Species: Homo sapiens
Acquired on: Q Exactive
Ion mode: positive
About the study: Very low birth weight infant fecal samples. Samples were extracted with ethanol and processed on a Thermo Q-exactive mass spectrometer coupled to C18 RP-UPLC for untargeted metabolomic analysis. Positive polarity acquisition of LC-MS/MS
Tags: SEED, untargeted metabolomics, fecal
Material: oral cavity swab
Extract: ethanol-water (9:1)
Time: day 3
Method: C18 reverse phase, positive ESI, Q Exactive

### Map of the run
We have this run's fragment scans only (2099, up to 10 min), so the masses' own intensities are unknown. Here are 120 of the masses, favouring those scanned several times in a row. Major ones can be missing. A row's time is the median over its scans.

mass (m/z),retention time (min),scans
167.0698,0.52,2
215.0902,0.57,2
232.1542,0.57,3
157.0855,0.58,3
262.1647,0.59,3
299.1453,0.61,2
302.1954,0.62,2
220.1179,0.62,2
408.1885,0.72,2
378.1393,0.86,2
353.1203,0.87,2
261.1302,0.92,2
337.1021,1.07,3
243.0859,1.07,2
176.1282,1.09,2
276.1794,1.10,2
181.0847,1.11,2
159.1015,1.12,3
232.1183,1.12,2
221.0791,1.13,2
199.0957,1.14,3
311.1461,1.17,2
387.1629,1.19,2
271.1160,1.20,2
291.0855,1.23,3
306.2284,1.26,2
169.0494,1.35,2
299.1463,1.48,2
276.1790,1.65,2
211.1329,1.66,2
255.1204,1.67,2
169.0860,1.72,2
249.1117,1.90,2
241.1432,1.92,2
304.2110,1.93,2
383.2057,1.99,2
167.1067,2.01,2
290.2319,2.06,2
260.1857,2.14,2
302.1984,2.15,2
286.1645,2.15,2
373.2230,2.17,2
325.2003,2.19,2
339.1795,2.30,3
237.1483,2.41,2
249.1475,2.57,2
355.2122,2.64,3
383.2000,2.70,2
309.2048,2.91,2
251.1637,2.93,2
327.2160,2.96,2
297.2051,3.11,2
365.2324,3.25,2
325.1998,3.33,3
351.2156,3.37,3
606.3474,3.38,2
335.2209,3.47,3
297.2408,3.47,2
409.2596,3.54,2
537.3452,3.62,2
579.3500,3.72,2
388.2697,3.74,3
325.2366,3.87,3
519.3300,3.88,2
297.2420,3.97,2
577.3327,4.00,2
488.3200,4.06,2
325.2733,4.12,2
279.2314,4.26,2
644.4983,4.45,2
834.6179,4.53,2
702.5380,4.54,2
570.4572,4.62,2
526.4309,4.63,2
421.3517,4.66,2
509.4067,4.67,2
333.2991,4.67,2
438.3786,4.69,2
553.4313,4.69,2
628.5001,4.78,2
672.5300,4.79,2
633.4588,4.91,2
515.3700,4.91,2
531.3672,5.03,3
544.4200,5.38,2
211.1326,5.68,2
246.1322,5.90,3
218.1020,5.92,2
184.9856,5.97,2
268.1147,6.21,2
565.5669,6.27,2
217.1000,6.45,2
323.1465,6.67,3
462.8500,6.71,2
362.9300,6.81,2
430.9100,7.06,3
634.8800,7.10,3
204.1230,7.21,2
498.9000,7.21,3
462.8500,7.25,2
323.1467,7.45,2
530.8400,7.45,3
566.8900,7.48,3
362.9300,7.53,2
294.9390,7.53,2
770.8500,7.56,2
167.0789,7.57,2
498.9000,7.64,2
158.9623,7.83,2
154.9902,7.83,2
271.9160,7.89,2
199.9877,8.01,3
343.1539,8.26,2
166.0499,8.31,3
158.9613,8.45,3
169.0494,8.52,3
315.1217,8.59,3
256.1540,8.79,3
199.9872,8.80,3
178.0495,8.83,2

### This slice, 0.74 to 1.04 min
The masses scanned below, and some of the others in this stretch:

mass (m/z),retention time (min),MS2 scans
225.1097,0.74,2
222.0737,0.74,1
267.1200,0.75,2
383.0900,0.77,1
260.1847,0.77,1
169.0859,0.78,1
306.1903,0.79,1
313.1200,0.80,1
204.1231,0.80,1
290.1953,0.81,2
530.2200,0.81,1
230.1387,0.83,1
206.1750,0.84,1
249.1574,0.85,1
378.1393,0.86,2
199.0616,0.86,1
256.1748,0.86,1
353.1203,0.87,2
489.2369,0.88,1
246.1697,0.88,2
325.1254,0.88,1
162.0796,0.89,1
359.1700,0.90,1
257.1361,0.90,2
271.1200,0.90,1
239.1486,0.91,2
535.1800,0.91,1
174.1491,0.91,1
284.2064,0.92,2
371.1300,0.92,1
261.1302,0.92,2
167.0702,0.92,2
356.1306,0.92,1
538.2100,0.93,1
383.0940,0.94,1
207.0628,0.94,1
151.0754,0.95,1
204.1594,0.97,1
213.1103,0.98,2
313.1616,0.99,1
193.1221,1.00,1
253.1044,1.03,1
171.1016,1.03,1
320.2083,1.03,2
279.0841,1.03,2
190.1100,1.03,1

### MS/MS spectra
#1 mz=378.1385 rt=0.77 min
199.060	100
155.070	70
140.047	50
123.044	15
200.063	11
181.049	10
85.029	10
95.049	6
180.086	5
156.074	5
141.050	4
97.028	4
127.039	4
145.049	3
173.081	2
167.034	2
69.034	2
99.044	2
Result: [M+NH4]+ of C15H20O10: Glucosyringic acid, COc1cc(C(=O)O)cc(OC)c1OC1OC(CO)C(O)C(O)C1O, or an isomer much like it.
Peak formulas, by exact mass: 85.029 C4H5O2+; 95.049 C6H7O+; 123.044 C7H7O2+; 155.070 C8H11O3+; 180.086 C6H14NO5+; 181.049 C9H9O4+; 199.060 C9H11O5+
Structure candidates for C15H20O10 [M+NH4]+, most likely first: Glucosyringic acid, COc1cc(C(=O)O)cc(OC)c1OC1OC(CO)C(O)C(O)C1O (0.40); Benzoic acid + 1O, 2MeO, O-Hex, COc1cc(C(=O)OC2OC(CO)C(O)C(O)C2O)cc(OC)c1O (0.12); none of these (0.48)

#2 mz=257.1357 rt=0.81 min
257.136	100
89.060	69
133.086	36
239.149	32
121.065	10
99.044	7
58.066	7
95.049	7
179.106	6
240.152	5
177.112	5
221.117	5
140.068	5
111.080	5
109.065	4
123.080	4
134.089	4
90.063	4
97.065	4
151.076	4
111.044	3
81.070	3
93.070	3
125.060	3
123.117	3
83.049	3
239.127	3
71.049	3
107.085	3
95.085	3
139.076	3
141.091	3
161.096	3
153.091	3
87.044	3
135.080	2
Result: Low-mass fragments fit 89.060 C4H9O2+, 58.066 C3H8N+.

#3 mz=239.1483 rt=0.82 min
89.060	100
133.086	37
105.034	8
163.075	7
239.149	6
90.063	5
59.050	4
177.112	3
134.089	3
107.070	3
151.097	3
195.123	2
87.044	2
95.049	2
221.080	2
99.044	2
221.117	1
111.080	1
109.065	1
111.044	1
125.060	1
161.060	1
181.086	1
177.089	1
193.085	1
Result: Composition C10H23O6+; not identified further. Class: Organooxygen compounds. May be an in-source fragment.
Peak formulas, by exact mass: 59.050 C3H7O+; 89.060 C4H9O2+; 105.034 C7H5O+; 239.149 precursor

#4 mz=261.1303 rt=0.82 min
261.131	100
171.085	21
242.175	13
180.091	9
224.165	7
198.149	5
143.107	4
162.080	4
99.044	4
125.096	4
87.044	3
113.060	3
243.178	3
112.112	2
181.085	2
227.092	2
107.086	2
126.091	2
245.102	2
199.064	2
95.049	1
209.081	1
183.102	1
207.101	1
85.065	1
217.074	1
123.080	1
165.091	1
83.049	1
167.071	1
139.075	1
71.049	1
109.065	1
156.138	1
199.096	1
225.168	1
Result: Best ion formula, uncertain: C10H22NaO6+. This ion alone may not settle the call.

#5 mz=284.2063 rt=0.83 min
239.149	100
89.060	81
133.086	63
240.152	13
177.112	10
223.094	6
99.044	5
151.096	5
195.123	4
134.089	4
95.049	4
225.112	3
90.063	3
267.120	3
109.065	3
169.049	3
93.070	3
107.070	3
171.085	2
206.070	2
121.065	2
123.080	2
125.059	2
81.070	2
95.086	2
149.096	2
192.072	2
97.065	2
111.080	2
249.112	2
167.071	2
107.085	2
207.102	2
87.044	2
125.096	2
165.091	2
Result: Tentatively 3,6,9,12,15-Pentaoxaheptadecan-1-ol, CCOCCOCCOCCOCCOCCO (C12H26O6, [M+NH4]+).
Peak formulas, by exact mass: 89.060 C4H9O2+; 99.044 C5H7O2+; 151.096 C6H15O4+; 195.123 C8H19O5+ (loss of C4H11NO); 239.149 C10H23O6+ (loss of C2H7N)
Structure candidates for C12H26O6 [M+NH4]+, most likely first: 3,6,9,12,15-Pentaoxaheptadecan-1-ol, CCOCCOCCOCCOCCOCCO (0.53); none of these (0.47)

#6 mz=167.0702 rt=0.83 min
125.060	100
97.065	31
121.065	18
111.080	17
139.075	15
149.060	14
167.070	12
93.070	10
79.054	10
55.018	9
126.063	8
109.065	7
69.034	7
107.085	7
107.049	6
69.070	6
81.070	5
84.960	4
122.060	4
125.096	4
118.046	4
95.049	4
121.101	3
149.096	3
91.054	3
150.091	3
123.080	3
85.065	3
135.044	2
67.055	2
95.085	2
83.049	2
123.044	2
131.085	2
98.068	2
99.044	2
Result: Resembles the [M+H-H2O]+ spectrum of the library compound (CC1(C)C2CCC1(C(=O)O)C(=O)C2, m/z 165.0910); the precursor differs by +O -CH2. Ion formula C9H11O3+. The formula is firmer than the structure.
Peak formulas, by exact mass: 55.018 C3H3O+; 67.055 C5H7+; 69.034 C4H5O+ (loss of C5H6O2); 69.070 C5H9+ (loss of C4H2O3); 79.054 C6H7+ (loss of C3H4O3); 81.070 C6H9+ (loss of C3H2O3); 83.049 C5H7O+ (loss of C4H4O2); 85.065 C5H9O+ (loss of C4H2O2); 91.054 C7H7+ (loss of C2H4O3); 93.070 C7H9+ (loss of C2H2O3); 95.049 C6H7O+ (loss of C3H4O2); 95.085 C7H11+ (loss of C2O3); 97.065 C6H9O+ (loss of C3H2O2); 99.044 C5H7O2+ (loss of C4H4O); 107.049 C7H7O+ (loss of C2H4O2); 109.065 C7H9O+ (loss of C2H2O2); 111.080 C7H11O+ (loss of C2O2); 121.065 C8H9O+ (loss of CH2O2); 123.044 C7H7O2+ (loss of C2H4O); 125.060 C7H9O2+ (loss of C2H2O); 139.075 C8H11O2+ (loss of CO); 149.060 C9H9O2+ (loss of H2O); 167.070 precursor

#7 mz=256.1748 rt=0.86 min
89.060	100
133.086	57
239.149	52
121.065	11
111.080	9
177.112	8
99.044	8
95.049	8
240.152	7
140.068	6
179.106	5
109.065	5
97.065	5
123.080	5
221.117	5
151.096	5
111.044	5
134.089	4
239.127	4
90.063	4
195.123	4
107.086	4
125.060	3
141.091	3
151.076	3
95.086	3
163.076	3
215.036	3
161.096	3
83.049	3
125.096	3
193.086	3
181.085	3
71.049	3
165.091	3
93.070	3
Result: Tentatively pentaethylene glycol, OCCOCCOCCOCCOCCO (C10H22O6, [M+NH4]+).
Peak formulas, by exact mass: 89.060 C4H9O2+; 95.049 C6H7O+; 97.065 C6H9O+; 99.044 C5H7O2+; 109.065 C7H9O+; 111.044 C6H7O2+; 111.080 C7H11O+; 121.065 C8H9O+; 151.096 C6H15O4+; 177.112 C8H17O4+; 195.123 C8H19O5+ (loss of C2H7NO); 239.149 C10H23O6+ (loss of NH3)
Structure candidates for C10H22O6 [M+NH4]+, most likely first: pentaethylene glycol, OCCOCCOCCOCCOCCO (0.61); none of these (0.39)

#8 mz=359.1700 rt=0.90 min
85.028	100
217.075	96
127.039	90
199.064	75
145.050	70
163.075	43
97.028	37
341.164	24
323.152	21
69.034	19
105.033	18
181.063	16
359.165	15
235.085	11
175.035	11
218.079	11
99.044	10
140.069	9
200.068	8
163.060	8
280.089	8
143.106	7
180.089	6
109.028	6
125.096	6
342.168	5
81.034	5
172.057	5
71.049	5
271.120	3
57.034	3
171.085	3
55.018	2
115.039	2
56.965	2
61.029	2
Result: Low-mass fragments fit 85.028 C4H5O2+. Candidate ion formulas, none certain: C18H23N4O4+, score 0.21.

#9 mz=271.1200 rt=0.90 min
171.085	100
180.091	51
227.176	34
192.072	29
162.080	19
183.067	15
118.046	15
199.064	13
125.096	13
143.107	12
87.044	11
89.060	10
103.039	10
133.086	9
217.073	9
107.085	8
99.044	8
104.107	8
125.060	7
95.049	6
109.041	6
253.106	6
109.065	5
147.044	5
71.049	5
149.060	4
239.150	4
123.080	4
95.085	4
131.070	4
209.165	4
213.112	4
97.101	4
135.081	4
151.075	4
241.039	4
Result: Low-mass fragments fit 107.085 C8H11+, 104.107 C5H14NO+, 103.039 C4H7O3+, 89.060 C4H9O2+, 87.044 C4H7O2+.

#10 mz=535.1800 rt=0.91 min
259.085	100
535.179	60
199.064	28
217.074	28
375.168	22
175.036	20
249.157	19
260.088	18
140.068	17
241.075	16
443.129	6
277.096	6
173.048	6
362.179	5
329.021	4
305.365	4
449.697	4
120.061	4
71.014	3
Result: Tentatively O=[N+]([O-])c1cn2c(n1)OC(COc1ccc(N3CCC(OCc4ccc(OC(F)(F)F)cc4)CC3)cc1)C2 (C25H25F3N4O6, [M+H]+). A better scan would help confirm this.
Structure candidates for C25H25F3N4O6 [M+H]+, most likely first: O=[N+]([O-])c1cn2c(n1)OC(COc1ccc(N3CCC(OCc4ccc(OC(F)(F)F)cc4)CC3)cc1)C2 (0.58); none of these (0.42)

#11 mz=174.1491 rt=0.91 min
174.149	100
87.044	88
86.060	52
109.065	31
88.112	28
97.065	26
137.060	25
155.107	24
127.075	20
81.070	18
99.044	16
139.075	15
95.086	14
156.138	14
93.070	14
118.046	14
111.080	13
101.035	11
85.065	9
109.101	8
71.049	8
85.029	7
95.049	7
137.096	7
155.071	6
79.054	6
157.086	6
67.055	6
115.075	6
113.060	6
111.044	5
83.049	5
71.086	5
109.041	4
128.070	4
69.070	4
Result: Ion C9H20NO2+, likely [M+H]+ of C9H19NO2; structure open.
Peak formulas, by exact mass: 67.055 C5H7+; 69.070 C5H9+; 71.049 C4H7O+; 71.086 C5H11+; 79.054 C6H7+; 81.070 C6H9+; 83.049 C5H7O+; 85.029 C4H5O2+; 85.065 C5H9O+ (loss of C4H11NO); 86.060 C4H8NO+ (loss of C5H12O); 87.044 C4H7O2+ (loss of C5H13N); 88.112 C5H14N+ (loss of C4H6O2); 93.070 C7H9+; 95.049 C6H7O+; 95.086 C7H11+; 97.065 C6H9O+; 109.101 C8H13+; 111.080 C7H11O+; 115.075 C6H11O2+ (loss of C3H9N); 156.138 C9H18NO+ (loss of H2O); 174.149 precursor
Structure candidates for C9H19NO2 [M+H]+, most likely first: 4-(pentylamino)butanoic acid, CCCCCNCCCC(=O)O (0.37); 4-(3-methylbutylamino)butanoic acid, CC(C)CCNCCCC(=O)O (0.05); 4-(2-methylbutylamino)butanoic acid, CCC(C)CNCCCC(=O)O (0.04); none of these (0.54)

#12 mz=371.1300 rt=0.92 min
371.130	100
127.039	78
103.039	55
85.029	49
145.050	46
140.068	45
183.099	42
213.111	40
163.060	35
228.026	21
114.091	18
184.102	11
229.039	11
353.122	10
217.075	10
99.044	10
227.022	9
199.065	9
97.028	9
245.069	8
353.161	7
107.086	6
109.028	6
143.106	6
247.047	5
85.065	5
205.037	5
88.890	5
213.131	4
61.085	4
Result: Best ion formula, uncertain: C15H24NaO9+. This ion alone may not settle the call.
Peak formulas, by exact mass: 85.029 C4H5O2+; 85.065 C5H9O+; 97.028 C5H5O2+; 99.044 C5H7O2+; 103.039 C4H7O3+; 107.086 C8H11+; 109.028 C6H5O2+; 127.039 C6H7O3+; 143.106 C8H15O2+; 145.050 C6H9O4+; 163.060 C6H11O5+; 183.099 C8H16NaO3+; 353.122 C15H22NaO8+ (loss of H2O); 371.130 precursor

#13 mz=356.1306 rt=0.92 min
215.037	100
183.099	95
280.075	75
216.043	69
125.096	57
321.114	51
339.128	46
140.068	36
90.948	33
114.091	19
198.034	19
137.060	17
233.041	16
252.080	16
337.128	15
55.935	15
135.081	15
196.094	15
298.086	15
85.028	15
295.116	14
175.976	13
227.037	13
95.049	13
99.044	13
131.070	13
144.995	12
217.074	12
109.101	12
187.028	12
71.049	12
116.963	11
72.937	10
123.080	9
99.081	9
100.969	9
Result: Likely iron adduct ion: FeC16H28O5+. A better scan would help confirm this.

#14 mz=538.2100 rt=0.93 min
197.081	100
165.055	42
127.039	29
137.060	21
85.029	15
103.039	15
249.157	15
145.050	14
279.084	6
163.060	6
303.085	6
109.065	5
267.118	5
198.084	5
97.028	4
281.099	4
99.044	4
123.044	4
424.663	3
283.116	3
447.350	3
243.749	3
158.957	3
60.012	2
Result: Ion C22H36NO14+, likely [M+NH4]+ of C22H32O14; structure open.
Peak formulas, by exact mass: 85.029 C4H5O2+; 97.028 C5H5O2+; 103.039 C4H7O3+; 109.065 C7H9O+; 127.039 C6H7O3+; 137.060 C8H9O2+; 145.050 C6H9O4+; 163.060 C6H11O5+; 165.055 C9H9O3+; 197.081 C10H13O4+; 267.118 C21H15+; 279.084 C14H15O6+

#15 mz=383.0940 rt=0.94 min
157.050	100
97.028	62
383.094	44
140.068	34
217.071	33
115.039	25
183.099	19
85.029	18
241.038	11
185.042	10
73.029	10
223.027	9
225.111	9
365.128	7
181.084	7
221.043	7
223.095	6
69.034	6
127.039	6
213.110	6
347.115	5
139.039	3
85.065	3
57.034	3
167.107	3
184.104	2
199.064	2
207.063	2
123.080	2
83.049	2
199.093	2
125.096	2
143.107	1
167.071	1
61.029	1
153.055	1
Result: Elutes with scan 1, and together they fit one molecule, C15H20O10, as [M+NH4]+ there and [M+Na]+ here. So this ion is probably C15H20NaO10+.
Peak formulas, by exact mass: 69.034 C4H5O+; 73.029 C3H5O2+; 85.029 C4H5O2+; 97.028 C5H5O2+; 115.039 C5H7O3+; 127.039 C6H7O3+; 157.050 C7H9O4+; 181.084 C8H14NaO3+; 183.099 C8H16NaO3+; 185.042 C6H10NaO5+; 217.071 C9H13O6+; 221.043 C9H10NaO5+; 383.094 precursor

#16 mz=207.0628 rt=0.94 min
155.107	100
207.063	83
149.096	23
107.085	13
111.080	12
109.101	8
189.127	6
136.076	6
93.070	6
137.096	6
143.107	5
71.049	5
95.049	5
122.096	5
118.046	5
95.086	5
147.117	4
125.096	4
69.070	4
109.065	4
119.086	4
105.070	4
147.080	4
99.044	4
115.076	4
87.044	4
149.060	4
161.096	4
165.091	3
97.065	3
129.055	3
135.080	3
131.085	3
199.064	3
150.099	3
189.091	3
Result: Best ion formula, uncertain: C9H12NaO4+. Some main peaks are unassigned, so the spectrum may be mixed.

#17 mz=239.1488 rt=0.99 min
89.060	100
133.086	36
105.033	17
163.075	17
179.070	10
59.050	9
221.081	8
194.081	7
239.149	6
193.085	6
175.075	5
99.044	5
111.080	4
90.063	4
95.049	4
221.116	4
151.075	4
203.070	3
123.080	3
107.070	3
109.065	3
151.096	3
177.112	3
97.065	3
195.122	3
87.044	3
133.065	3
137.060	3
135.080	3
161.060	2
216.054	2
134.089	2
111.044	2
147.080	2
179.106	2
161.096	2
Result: Elutes with scan 7, and together they fit one molecule, C10H22O6, as [M+NH4]+ there and [M+H]+ here. Tentatively pentaethylene glycol, OCCOCCOCCOCCOCCO or a related isomer (C10H22O6, [M+H]+).
Peak formulas, by exact mass: 59.050 C3H7O+; 89.060 C4H9O2+; 95.049 C6H7O+; 99.044 C5H7O2+; 105.033 C7H5O+; 111.080 C7H11O+; 239.149 precursor
Structure candidates for C10H22O6 [M+H]+, most likely first: pentaethylene glycol, OCCOCCOCCOCCOCCO (0.43); none of these (0.57)

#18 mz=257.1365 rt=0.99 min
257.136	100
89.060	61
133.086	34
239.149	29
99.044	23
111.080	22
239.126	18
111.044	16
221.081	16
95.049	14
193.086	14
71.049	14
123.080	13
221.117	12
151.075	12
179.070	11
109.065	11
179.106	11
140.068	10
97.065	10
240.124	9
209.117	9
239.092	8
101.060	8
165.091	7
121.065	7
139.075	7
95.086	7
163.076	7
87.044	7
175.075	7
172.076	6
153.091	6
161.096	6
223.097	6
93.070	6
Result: Mass differences fit H2O to 239.126, 2 H2O to 221.117, C6H10O4 to 111.080, C6H10O5 to 95.086. Low-mass fragments fit 95.086 C7H11+, 93.070 C7H9+, 89.060 C4H9O2+, 87.044 C4H7O2+.

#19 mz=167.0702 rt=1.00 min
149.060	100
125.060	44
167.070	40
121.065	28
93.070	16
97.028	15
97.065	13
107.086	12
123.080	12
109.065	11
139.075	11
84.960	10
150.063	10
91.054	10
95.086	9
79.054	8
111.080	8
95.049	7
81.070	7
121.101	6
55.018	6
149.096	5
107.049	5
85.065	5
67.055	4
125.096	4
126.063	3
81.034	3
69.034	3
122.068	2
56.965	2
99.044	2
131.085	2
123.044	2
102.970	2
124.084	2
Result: Composition C9H11O3+; not identified further.
Peak formulas, by exact mass: 55.018 C3H3O+; 67.055 C5H7+; 79.054 C6H7+ (loss of C3H4O3); 81.070 C6H9+ (loss of C3H2O3); 85.065 C5H9O+ (loss of C4H2O2); 91.054 C7H7+ (loss of C2H4O3); 93.070 C7H9+ (loss of C2H2O3); 95.049 C6H7O+ (loss of C3H4O2); 95.086 C7H11+ (loss of C2O3); 97.028 C5H5O2+ (loss of C4H6O); 97.065 C6H9O+ (loss of C3H2O2); 107.049 C7H7O+ (loss of C2H4O2); 109.065 C7H9O+ (loss of C2H2O2); 111.080 C7H11O+ (loss of C2O2); 121.065 C8H9O+ (loss of CH2O2); 125.060 C7H9O2+ (loss of C2H2O); 139.075 C8H11O2+ (loss of CO); 149.060 C9H9O2+ (loss of H2O); 167.070 precursor

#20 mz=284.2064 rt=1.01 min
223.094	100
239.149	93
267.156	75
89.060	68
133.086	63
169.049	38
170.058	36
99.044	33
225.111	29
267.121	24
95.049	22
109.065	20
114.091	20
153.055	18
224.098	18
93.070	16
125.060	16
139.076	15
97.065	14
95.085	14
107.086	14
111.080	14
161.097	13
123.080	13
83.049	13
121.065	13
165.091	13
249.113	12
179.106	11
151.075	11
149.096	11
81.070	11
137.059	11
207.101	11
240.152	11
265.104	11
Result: Ion C12H30NO6+, likely [M+NH4]+ of C12H26O6; structure open. Class: Organooxygen compounds. A better scan would help confirm this.
Peak formulas, by exact mass: 81.070 C6H9+; 83.049 C5H7O+; 89.060 C4H9O2+; 93.070 C7H9+; 95.049 C6H7O+; 95.085 C7H11+; 97.065 C6H9O+; 99.044 C5H7O2+; 107.086 C8H11+; 109.065 C7H9O+; 111.080 C7H11O+; 121.065 C8H9O+; 125.060 C7H9O2+; 137.059 C8H9O2+; 139.076 C8H11O2+; 151.075 C9H11O2+; 239.149 C10H23O6+ (loss of C2H7N)
Structure candidates for C12H26O6 [M+NH4]+, most likely first: 3,6,9,12,15-Pentaoxaheptadecan-1-ol, CCOCCOCCOCCOCCOCCO (0.49); none of these (0.51)

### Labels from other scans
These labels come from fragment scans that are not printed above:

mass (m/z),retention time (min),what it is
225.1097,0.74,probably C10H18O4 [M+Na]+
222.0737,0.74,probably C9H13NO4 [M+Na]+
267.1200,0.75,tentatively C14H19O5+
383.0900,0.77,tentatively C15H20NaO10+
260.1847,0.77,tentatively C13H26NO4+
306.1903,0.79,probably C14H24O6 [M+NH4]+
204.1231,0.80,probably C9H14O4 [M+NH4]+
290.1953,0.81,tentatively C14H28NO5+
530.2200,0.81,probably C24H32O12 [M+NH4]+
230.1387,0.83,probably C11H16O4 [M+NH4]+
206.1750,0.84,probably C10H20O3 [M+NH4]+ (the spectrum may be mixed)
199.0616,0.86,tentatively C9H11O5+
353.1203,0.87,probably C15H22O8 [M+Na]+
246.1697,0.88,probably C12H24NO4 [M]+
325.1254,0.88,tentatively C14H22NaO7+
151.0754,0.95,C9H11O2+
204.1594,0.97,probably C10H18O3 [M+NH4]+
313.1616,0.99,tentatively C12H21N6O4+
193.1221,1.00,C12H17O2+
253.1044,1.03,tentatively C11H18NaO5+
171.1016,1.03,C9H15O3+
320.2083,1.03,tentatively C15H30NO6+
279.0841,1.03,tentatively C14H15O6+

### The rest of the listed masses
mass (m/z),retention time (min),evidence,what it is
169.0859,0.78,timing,probably [M+H-H2O]+ of the molecule that gives 204.1231 (C9H14O4)
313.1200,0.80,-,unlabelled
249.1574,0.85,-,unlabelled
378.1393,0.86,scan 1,"Glucosyringic acid or an isomer, C15H20O10 [M+NH4]+"
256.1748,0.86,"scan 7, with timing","probably [M+NH4]+ of the molecule that gives 239.1486 (tentatively pentaethylene glycol or an isomer), usually a lab contaminant"
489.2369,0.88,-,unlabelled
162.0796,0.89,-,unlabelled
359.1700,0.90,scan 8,unlabelled
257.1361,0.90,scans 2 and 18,unlabelled
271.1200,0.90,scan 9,unlabelled
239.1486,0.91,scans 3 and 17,"tentatively pentaethylene glycol or an isomer, C10H22O6 [M+H]+, usually a lab contaminant"
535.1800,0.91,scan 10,"tentatively O=[N+]([O-])c1cn2c(n1)OC(COc1ccc(N3CCC(OCc4ccc(OC(F)(F)F)cc4)CC3)cc1)C2, C25H25F3N4O6 [M+H]+"
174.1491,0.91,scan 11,probably C9H19NO2 [M+H]+
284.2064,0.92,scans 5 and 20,"tentatively 3,6,9,12,15-Pentaoxaheptadecan-1-ol, C12H26O6 [M+NH4]+, usually a lab contaminant"
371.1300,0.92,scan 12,tentatively C15H24NaO9+
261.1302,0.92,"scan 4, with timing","probably [M+Na]+ of the molecule that gives 239.1486 (tentatively pentaethylene glycol or an isomer), usually a lab contaminant"
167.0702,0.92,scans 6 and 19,C9H11O3+
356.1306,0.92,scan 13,probably an iron adduct ion
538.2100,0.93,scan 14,probably C22H32O14 [M+NH4]+
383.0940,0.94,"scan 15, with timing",probably [M+Na]+ of the molecule that gives 378.1393 (Glucosyringic acid or an isomer)
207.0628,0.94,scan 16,tentatively C9H12NaO4+ (the spectrum may be mixed)
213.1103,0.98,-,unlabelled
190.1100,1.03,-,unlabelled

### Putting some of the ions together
- At 0.80 min, 2 masses probably come from one molecule, C9H14O4: 204.1231 [M+NH4]+ and 169.0859 [M+H-H2O]+.
- At 0.86 min, 2 masses probably come from one molecule, Glucosyringic acid or an isomer (C15H20O10): 378.1393 [M+NH4]+ and 383.0940 [M+Na]+.
- At 0.91 min, 3 masses probably come from one molecule, tentatively pentaethylene glycol or an isomer (C10H22O6), usually a lab contaminant: 239.1486 [M+H]+, 261.1302 [M+Na]+ and 256.1748 [M+NH4]+.